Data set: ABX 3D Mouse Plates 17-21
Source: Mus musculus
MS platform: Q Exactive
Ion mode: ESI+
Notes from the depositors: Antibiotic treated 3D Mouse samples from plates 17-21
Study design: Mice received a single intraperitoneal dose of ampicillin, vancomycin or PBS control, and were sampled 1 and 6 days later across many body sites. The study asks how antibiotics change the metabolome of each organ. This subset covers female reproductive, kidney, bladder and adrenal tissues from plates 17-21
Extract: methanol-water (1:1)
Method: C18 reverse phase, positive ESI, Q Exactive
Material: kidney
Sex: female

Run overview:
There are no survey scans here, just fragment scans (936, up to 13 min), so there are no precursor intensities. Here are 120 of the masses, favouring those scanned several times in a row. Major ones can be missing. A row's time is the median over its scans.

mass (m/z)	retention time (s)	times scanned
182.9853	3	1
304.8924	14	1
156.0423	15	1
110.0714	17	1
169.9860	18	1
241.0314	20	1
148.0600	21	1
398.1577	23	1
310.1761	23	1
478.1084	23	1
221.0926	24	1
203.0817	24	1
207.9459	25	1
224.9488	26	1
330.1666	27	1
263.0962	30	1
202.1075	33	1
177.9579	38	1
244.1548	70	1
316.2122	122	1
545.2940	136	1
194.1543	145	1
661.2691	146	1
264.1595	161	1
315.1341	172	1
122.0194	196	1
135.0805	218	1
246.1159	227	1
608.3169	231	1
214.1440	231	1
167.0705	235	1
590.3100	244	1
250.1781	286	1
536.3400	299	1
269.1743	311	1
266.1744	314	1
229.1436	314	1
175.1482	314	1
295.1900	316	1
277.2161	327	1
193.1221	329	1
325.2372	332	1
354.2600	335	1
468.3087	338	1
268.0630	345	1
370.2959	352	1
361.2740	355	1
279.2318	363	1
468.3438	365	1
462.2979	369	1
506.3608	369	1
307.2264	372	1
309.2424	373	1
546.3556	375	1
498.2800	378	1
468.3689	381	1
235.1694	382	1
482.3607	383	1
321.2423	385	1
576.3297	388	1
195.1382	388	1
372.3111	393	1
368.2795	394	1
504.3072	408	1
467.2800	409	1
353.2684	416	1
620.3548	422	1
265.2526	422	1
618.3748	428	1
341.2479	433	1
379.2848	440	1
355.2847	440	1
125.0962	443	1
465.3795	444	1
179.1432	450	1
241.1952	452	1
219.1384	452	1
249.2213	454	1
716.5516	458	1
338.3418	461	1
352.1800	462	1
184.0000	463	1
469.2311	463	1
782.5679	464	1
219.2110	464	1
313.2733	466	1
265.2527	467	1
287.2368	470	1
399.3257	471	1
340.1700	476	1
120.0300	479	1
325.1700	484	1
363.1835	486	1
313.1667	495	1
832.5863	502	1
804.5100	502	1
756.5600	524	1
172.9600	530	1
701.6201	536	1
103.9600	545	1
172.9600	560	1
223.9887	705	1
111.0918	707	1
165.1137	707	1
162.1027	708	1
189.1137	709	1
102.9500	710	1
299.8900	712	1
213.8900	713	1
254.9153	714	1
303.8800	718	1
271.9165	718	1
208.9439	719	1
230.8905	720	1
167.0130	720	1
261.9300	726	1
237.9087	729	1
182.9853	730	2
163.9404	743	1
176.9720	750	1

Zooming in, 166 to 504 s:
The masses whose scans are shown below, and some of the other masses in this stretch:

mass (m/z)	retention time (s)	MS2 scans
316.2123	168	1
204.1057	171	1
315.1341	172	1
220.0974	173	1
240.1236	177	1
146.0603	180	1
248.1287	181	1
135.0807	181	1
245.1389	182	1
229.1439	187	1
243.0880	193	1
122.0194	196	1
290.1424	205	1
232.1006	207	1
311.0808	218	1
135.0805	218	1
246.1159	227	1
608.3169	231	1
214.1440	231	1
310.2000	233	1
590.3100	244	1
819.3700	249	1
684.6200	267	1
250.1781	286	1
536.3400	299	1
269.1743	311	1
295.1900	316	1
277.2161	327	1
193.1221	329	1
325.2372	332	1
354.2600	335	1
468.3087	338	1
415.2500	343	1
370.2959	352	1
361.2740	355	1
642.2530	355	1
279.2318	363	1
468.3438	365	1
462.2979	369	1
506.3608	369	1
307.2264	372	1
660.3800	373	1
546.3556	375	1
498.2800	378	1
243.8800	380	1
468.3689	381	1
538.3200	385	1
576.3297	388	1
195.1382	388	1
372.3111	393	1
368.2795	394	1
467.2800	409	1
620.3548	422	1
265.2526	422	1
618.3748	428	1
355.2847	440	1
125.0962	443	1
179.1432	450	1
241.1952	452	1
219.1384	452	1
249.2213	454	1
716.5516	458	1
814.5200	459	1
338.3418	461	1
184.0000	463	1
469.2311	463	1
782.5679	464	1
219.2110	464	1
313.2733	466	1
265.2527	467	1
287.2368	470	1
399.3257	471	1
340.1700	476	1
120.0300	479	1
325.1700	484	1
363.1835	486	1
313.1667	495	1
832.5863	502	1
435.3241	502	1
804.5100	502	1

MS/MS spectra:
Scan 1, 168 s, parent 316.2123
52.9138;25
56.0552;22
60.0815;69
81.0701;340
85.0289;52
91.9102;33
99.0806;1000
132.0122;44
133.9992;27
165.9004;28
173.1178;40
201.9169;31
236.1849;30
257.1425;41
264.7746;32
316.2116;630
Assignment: Composition C16H30NO5+; not identified further. Confidence 0.99.
Fragment ions: 60.0815 = C3H10N+; 81.0701 = C6H9+; 85.0289 = C4H5O2+; 99.0806 = C6H11O+; 173.1178 = C9H17O3+; 316.2116 = C16H30NO5+ (precursor)

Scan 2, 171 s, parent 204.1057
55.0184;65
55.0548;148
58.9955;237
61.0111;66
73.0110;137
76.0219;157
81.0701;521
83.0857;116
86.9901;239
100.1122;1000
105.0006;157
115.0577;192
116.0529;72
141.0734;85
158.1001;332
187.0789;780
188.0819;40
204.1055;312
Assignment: Composition C9H18NO2S+; not identified further. Confidence 1.00.
Fragment ions: 55.0184 = C3H3O+; 55.0548 = C4H7+; 58.9955 = C2H3S+; 61.0111 = C2H5S+; 73.0110 = C3H5S+; 76.0219 = C2H6NS+; 81.0701 = C6H9+; 83.0857 = C6H11+; 86.9901 = C3H3OS+; 100.1122 = C6H14N+; 105.0006 = C3H5O2S+; 115.0577 = C6H11S+; 116.0529 = C5H10NS+; 141.0734 = C8H13S+; 158.1001 = C8H16NS+; 187.0789 = C9H15O2S+; 204.1055 = C9H18NO2S+ (precursor)

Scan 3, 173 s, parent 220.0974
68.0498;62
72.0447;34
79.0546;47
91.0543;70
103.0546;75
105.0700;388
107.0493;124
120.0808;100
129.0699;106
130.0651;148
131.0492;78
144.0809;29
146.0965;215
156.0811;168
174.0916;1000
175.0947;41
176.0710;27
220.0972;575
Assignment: Composition C12H14NO3+; not identified further. Confidence 0.99. Class: Carboxylic acids and derivatives.
Fragment ions: 68.0498 = C4H6N+; 79.0546 = C6H7+; 91.0543 = C7H7+; 103.0546 = C8H7+; 105.0700 = C8H9+; 107.0493 = C7H7O+; 120.0808 = C8H10N+; 129.0699 = C10H9+; 130.0651 = C9H8N+; 131.0492 = C9H7O+; 146.0965 = C10H12N+; 156.0811 = C11H10N+; 174.0916 = C11H12NO+; 220.0972 = C12H14NO3+ (precursor)

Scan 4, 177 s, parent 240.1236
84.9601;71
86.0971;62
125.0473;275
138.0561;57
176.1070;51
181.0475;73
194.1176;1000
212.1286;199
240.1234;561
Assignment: C12H18NO4+; most likely C12H17NO4 as [M+H]+. No structure assigned. Confidence 0.97. Class: Carboxylic acids and derivatives.
Fragment ions: 86.0971 = C5H12N+; 125.0473 = C6H7NO2+•; 138.0561 = C7H8NO2+; 176.1070 = C11H14NO+; 194.1176 = C11H16NO2+; 212.1286 = C11H18NO3+; 240.1234 = C12H18NO4+ (precursor)
Structure candidates for C12H17NO4 [M+H]+, most likely first: CC(C)CC(Nc1ccc(O)c(O)c1)C(=O)O (in silico), p=16%; not listed, p=84%

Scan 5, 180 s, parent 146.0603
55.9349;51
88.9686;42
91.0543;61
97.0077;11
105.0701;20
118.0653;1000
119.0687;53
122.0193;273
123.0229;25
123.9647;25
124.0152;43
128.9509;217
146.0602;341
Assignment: Composition C9H8NO+; not identified further. Confidence 1.00. Class: Indoles and derivatives.
Fragment ions: 91.0543 = C7H7+; 118.0653 = C8H8N+; 146.0602 = C9H8NO+ (precursor)

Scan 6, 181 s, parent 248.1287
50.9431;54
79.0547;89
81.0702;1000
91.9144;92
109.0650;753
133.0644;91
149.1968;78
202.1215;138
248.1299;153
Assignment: Composition C14H18NO3+; not identified further. Confidence 0.97.
Fragment ions: 79.0547 = C6H7+; 81.0702 = C6H9+; 109.0650 = C7H9O+; 133.0644 = C9H9O+; 248.1299 = C14H18NO3+ (precursor)

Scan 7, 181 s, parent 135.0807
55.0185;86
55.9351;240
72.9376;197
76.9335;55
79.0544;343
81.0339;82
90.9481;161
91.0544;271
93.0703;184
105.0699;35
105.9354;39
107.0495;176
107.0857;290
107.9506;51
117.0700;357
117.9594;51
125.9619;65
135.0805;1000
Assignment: Composition C9H11O+; not identified further. Confidence 1.00.
Fragment ions: 55.0185 = C3H3O+; 79.0544 = C6H7+; 81.0339 = C5H5O+; 91.0544 = C7H7+; 93.0703 = C7H9+; 105.0699 = C8H9+; 107.0495 = C7H7O+; 107.0857 = C8H11+; 117.0700 = C9H9+; 135.0805 = C9H11O+ (precursor)

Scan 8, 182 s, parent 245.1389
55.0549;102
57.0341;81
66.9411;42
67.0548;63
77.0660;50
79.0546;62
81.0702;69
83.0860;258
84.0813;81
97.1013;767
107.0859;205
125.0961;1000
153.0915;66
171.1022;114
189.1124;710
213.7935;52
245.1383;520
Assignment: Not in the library, but it fragments like Diethyl 2-methyl-3-oxosuccinate (CCOC(=O)C(=O)C(C)C(=O)OCC) offset by +42.0470 = +C3H6. So [M+H]+ of C12H20O5. The formula is firmer than the structure.
Fragment ions: 55.0549 = C4H7+; 57.0341 = C3H5O+; 67.0548 = C5H7+; 79.0546 = C6H7+; 81.0702 = C6H9+; 83.0860 = C6H11+; 97.1013 = C7H13+; 107.0859 = C8H11+; 125.0961 = C8H13O+; 153.0915 = C9H13O2+; 171.1022 = C9H15O3+; 189.1124 = C9H17O4+; 245.1383 = C12H21O5+ (precursor)

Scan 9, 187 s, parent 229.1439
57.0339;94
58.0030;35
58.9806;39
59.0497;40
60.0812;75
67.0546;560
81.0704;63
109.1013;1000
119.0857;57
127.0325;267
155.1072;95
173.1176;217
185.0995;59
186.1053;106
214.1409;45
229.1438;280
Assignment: C12H21O4+; most likely C12H20O4 as [M+H]+. No structure assigned. Confidence 0.94.
Fragment ions: 57.0339 = C3H5O+; 59.0497 = C3H7O+; 67.0546 = C5H7+; 81.0704 = C6H9+; 109.1013 = C8H13+; 119.0857 = C9H11+; 155.1072 = C9H15O2+; 173.1176 = C9H17O3+; 229.1438 = C12H21O4+ (precursor)

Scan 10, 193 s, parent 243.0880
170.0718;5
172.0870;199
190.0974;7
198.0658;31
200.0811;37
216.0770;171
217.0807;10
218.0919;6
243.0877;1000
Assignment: [M+H]+ of lumichrome (C12H10N4O2); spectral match. Cc1cc2nc3nc(O)nc(O)c3nc2cc1C.
Fragment ions: 172.0870 = C10H10N3+; 198.0658 = C11H8N3O+; 200.0811 = C11H10N3O+; 216.0770 = C11H10N3O2+; 243.0877 = C12H11N4O2+ (precursor)

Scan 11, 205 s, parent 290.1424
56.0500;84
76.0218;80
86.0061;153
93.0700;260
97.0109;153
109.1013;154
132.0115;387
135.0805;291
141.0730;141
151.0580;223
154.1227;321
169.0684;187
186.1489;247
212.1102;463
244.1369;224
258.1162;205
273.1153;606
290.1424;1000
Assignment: C13H24NO4S+; most likely C13H23NO4S as [M+H]+. No structure assigned. Confidence 0.98. Class: Carboxylic acids and derivatives.
Fragment ions: 56.0500 = C3H6N+; 76.0218 = C2H6NS+; 86.0061 = C3H4NS+; 93.0700 = C7H9+; 97.0109 = C5H5S+; 109.1013 = C8H13+; 132.0115 = C4H6NO2S+; 135.0805 = C9H11O+; 141.0730 = C8H13S+; 151.0580 = C9H11S+; 154.1227 = C9H16NO+; 169.0684 = C9H13OS+; 186.1489 = C10H20NO2+; 212.1102 = C11H18NOS+; 244.1369 = C12H22NO2S+; 258.1162 = C12H20NO3S+; 273.1153 = C13H21O4S+; 290.1424 = C13H24NO4S+ (precursor)
Structure candidates for C13H23NO4S [M+H]+, most likely first: COC(=O)CCCCCCCC1NC(C(=O)O)CS1 (in silico), p=19%; not listed, p=81%

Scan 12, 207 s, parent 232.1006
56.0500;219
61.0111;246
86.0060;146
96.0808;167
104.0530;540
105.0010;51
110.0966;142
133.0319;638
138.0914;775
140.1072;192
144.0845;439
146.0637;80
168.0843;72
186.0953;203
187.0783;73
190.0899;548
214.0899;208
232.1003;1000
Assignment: Ion formula probably C10H18NO3S+. Confidence 0.77. Class: Carboxylic acids and derivatives.
Fragment ions: 56.0500 = C3H6N+; 61.0111 = C2H5S+; 86.0060 = C3H4NS+; 96.0808 = C6H10N+; 104.0530 = C4H10NS+; 105.0010 = C3H5O2S+; 110.0966 = C7H12N+; 133.0319 = C5H9O2S+; 138.0914 = C8H12NO+; 140.1072 = C8H14NO+; 144.0845 = C7H14NS+; 146.0637 = C6H12NOS+; 168.0843 = C9H14NS+; 186.0953 = C9H16NOS+; 187.0783 = C9H15O2S+; 190.0899 = C8H16NO2S+; 214.0899 = C10H16NO2S+; 232.1003 = C10H18NO3S+ (precursor)
Structure candidates for C10H17NO3S [M+H]+, most likely first: CSCCC(NC(C)=CC(C)=O)C(=O)O (in silico), p=19%; not listed, p=81%

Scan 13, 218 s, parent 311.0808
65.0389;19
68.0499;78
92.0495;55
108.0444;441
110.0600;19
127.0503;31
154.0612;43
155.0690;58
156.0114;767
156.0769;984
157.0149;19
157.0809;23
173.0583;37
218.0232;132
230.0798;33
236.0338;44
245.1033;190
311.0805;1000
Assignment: Neutral formula C12H14N4O4S ([M+H]+); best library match Sulfadimethoxine, SMILES COc1cc(NS(=O)(=O)c2ccc(N)cc2)nc(OC)n1. Alternative with the same formula: Sulfadoxine (COc1ncnc(NS(=O)(=O)c2ccc(N)cc2)c1OC). Class: Benzenoids > Benzene and substituted derivatives.
Fragment ions: 65.0389 = C5H5+; 92.0495 = C6H6N+; 108.0444 = C6H6NO+; 110.0600 = C6H8NO+; 127.0503 = C5H7N2O2+; 154.0612 = C6H8N3O2+; 156.0114 = C6H6NO2S+; 156.0769 = C6H10N3O2+; 218.0232 = C6H8N3O4S+; 245.1033 = C12H13N4O2+; 311.0805 = C12H15N4O4S+ (precursor)

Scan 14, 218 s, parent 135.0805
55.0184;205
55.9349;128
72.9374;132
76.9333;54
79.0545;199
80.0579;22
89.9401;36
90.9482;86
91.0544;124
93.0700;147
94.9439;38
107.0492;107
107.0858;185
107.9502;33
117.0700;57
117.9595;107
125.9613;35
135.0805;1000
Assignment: Composition C9H11O+; not identified further. Confidence 1.00.
Fragment ions: 55.0184 = C3H3O+; 79.0545 = C6H7+; 91.0544 = C7H7+; 93.0700 = C7H9+; 107.0492 = C7H7O+; 107.0858 = C8H11+; 117.0700 = C9H9+; 135.0805 = C9H11O+ (precursor)
Structure candidates for C9H12O2 [M+H-H2O]+, most likely first: 3a-hydroxy-5,6,7,7a-tetrahydro-4H-inden-1-one, O=C1C=CC2(O)CCCCC12, p=5%; 7-hydroxy-3a,4,5,6,7,7a-hexahydroinden-1-one, O=C1C=CC2CCCC(O)C12, p=3%; 3-(cyclohexen-1-yl)prop-2-enoic acid, O=C(O)C=CC1=CCCCC1, p=3%; not listed, p=89%

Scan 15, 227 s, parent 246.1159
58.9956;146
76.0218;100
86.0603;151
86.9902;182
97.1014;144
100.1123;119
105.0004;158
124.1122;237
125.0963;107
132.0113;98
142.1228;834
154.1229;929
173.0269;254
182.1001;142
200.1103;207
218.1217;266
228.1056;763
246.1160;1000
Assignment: Composition C11H20NO3S+; not identified further. Confidence 0.98.
Fragment ions: 58.9956 = C2H3S+; 76.0218 = C2H6NS+; 86.0603 = C4H8NO+; 86.9902 = C3H3OS+; 97.1014 = C7H13+; 100.1123 = C6H14N+; 105.0004 = C3H5O2S+; 124.1122 = C8H14N+; 125.0963 = C8H13O+; 132.0113 = C4H6NO2S+; 142.1228 = C8H16NO+; 154.1229 = C9H16NO+; 173.0269 = C7H9O3S+; 182.1001 = C10H16NS+; 200.1103 = C10H18NOS+; 218.1217 = C10H20NO2S+; 228.1056 = C11H18NO2S+; 246.1160 = C11H20NO3S+ (precursor)

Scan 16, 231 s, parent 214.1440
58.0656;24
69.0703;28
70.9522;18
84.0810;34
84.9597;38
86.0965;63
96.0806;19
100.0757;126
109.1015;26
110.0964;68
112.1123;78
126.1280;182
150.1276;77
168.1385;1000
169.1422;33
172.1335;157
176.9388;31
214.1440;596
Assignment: C11H20NO3+; most likely C11H19NO3 as [M+H]+. No structure assigned. Confidence 0.95. Class: Carboxylic acids and derivatives.
Fragment ions: 86.0965 = C5H12N+; 100.0757 = C5H10NO+; 110.0964 = C7H12N+; 112.1123 = C7H14N+; 126.1280 = C8H16N+; 150.1276 = C10H16N+; 168.1385 = C10H18NO+; 172.1335 = C9H18NO2+; 214.1440 = C11H20NO3+ (precursor)
Structure candidates for C11H19NO3 [M+H]+, most likely first: 4-methyl-2-[[(Z)-4-oxopent-2-en-2-yl]amino]pentanoic acid, CC(=O)C=C(C)NC(CC(C)C)C(=O)O, p=30%; CCC(C)C(NC(C)=CC(C)=O)C(=O)O (in silico), p=3%; not listed, p=67%

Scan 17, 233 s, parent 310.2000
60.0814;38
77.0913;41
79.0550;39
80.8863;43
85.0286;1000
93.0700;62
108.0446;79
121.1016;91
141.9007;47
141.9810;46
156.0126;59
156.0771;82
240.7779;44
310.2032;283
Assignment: Composition C17H28NO4+; not identified further. Confidence 0.94.
Fragment ions: 85.0286 = C4H5O2+; 93.0700 = C7H9+; 108.0446 = C6H6NO+; 121.1016 = C9H13+; 310.2032 = C17H28NO4+ (precursor)

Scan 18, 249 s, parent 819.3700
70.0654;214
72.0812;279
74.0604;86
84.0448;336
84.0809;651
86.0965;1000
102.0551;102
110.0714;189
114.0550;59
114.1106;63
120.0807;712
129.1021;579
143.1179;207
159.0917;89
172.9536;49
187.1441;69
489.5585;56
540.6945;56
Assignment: Fragments with one fitting formula: 159.0917 C10H11N2+, 143.1179 C7H15N2O+, 129.1021 C6H13N2O+, 120.0807 C8H10N+, 114.0550 C5H8NO2+, 110.0714 C5H8N3+, 102.0551 C4H8NO2+, 86.0965 C5H12N+, 84.0809 C5H10N+, 84.0448 C4H6NO+, 74.0604 C3H8NO+, 72.0812 C4H10N+, 70.0654 C4H8N+.

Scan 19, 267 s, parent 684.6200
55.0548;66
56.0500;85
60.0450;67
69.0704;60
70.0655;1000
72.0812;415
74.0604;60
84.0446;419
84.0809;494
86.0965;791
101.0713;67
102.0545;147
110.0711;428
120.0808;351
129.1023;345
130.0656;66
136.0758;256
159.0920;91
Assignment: Fragments with one fitting formula: 159.0920 C10H11N2+, 136.0758 C8H10NO+, 130.0656 C9H8N+, 129.1023 C6H13N2O+, 120.0808 C8H10N+, 110.0711 C5H8N3+, 102.0545 C4H8NO2+, 101.0713 C4H9N2O+, 86.0965 C5H12N+, 84.0809 C5H10N+, 84.0446 C4H6NO+, 74.0604 C3H8NO+, 72.0812 C4H10N+, 70.0655 C4H8N+, 69.0704 C5H9+, 60.0450 C2H6NO+, 56.0500 C3H6N+, 55.0548 C4H7+.

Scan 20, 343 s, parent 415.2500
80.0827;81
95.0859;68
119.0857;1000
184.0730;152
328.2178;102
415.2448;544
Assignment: Fragments with one fitting formula: 119.0857 C9H11+, 95.0859 C7H11+.

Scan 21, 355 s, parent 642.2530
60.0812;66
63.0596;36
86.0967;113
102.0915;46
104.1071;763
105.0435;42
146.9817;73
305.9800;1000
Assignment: Fragments with one fitting formula: 104.1071 C5H14NO+, 86.0967 C5H12N+, 60.0812 C3H10N+.

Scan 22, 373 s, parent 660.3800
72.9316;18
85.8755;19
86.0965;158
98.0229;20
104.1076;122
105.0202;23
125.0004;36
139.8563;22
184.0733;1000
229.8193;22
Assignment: Fragments with one fitting formula: 104.1076 C5H14NO+, 86.0965 C5H12N+.

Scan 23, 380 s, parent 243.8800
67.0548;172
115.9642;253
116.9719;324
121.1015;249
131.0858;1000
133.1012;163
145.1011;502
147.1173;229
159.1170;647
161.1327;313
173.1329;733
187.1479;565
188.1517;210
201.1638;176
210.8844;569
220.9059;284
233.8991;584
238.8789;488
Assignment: No annotation.

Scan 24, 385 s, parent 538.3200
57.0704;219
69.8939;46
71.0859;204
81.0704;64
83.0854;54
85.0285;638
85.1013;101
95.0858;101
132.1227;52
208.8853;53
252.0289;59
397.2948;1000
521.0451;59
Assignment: Tentative formulas, best first: C29H48NO6S+ 0.82. Assuming C29H48NO6S+: peaks explained: 397.2948 C23H41O5+, 95.0858 C7H11+, 85.1013 C6H13+, 85.0285 C4H5O2+, 83.0854 C6H11+, 81.0704 C6H9+, 71.0859 C5H11+, 57.0704 C4H9+.

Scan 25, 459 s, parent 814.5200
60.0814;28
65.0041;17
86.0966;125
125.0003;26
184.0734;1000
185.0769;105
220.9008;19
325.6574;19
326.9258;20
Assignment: Ion formula probably C43H77NO11P+. Confidence 0.68. Class: Glycerophospholipids.
Fragment ions: 86.0966 = C5H12N+; 184.0734 = C5H15NO4P+

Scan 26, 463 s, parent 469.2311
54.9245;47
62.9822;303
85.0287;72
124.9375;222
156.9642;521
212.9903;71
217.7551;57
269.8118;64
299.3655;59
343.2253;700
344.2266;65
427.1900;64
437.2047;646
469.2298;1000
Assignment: Precursor loses CH4O to 437.2047. Fragments with one fitting formula: 85.0287 C4H5O2+.

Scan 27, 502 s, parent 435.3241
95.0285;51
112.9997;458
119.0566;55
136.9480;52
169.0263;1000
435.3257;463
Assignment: Ion formula probably C23H48O5P+. Confidence 0.51.
Fragment ions: 112.9997 = CH6O4P+; 169.0263 = C4H10O5P+; 435.3257 = C23H48O5P+ (precursor)

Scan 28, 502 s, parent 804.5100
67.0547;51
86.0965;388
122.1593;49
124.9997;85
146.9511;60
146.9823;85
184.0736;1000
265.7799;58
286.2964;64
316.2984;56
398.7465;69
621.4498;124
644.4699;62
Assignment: Fragments with one fitting formula: 86.0965 C5H12N+, 67.0547 C5H7+.

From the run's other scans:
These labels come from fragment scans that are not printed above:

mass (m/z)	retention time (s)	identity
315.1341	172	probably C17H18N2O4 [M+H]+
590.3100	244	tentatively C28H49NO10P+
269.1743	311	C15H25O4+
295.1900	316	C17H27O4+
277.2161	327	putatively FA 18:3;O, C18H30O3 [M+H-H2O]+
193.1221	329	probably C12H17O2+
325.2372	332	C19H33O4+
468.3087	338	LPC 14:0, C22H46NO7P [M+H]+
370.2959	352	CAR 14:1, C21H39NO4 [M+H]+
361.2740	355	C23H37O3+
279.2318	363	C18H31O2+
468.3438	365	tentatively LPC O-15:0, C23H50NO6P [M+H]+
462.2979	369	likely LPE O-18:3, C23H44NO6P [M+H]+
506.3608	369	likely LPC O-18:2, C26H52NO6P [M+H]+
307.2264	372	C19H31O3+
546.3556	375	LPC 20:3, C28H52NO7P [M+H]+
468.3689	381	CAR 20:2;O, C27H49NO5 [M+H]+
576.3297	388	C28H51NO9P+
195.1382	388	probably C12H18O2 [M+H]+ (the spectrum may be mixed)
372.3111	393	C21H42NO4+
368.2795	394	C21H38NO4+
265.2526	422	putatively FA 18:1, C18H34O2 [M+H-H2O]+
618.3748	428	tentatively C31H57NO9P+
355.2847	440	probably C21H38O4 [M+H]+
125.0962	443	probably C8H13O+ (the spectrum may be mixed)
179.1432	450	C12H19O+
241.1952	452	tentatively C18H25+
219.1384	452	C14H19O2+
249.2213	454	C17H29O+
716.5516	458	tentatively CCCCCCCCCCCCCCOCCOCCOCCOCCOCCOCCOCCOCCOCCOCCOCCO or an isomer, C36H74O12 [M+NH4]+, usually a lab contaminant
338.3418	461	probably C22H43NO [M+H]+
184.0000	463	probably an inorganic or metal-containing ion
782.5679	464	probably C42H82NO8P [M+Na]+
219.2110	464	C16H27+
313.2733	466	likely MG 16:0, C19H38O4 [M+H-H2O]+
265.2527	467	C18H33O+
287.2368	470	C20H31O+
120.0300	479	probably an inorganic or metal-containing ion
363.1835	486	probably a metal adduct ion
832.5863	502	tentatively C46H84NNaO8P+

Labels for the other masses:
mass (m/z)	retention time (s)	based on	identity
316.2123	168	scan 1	C16H30NO5+
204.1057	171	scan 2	C9H18NO2S+
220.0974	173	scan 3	C12H14NO3+
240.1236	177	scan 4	probably C12H17NO4 [M+H]+
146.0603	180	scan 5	C9H8NO+
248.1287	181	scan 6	C14H18NO3+
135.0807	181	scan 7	C9H11O+
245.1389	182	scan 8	probably C12H20O5 [M+H]+
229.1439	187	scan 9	probably C12H20O4 [M+H]+
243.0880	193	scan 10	putatively lumichrome, C12H10N4O2 [M+H]+
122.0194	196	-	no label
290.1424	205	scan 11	probably C13H23NO4S [M+H]+
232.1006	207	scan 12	tentatively C10H18NO3S+
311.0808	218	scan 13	putatively Sulfadimethoxine or an isomer, C12H14N4O4S [M+H]+, often an added standard
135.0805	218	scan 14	C9H11O+
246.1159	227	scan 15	C11H20NO3S+
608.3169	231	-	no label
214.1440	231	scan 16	probably C11H19NO3 [M+H]+
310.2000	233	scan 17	C17H28NO4+
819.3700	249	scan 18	no label
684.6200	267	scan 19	no label
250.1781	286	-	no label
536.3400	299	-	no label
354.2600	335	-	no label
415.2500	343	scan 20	no label
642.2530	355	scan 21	no label
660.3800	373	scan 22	no label
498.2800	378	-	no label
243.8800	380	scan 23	no label
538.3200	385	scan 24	no label
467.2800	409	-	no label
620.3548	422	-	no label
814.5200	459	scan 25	tentatively C43H77NO11P+
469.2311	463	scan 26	no label
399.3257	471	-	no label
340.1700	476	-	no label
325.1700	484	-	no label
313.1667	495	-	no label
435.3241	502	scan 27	tentatively C23H48O5P+
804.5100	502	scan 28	no label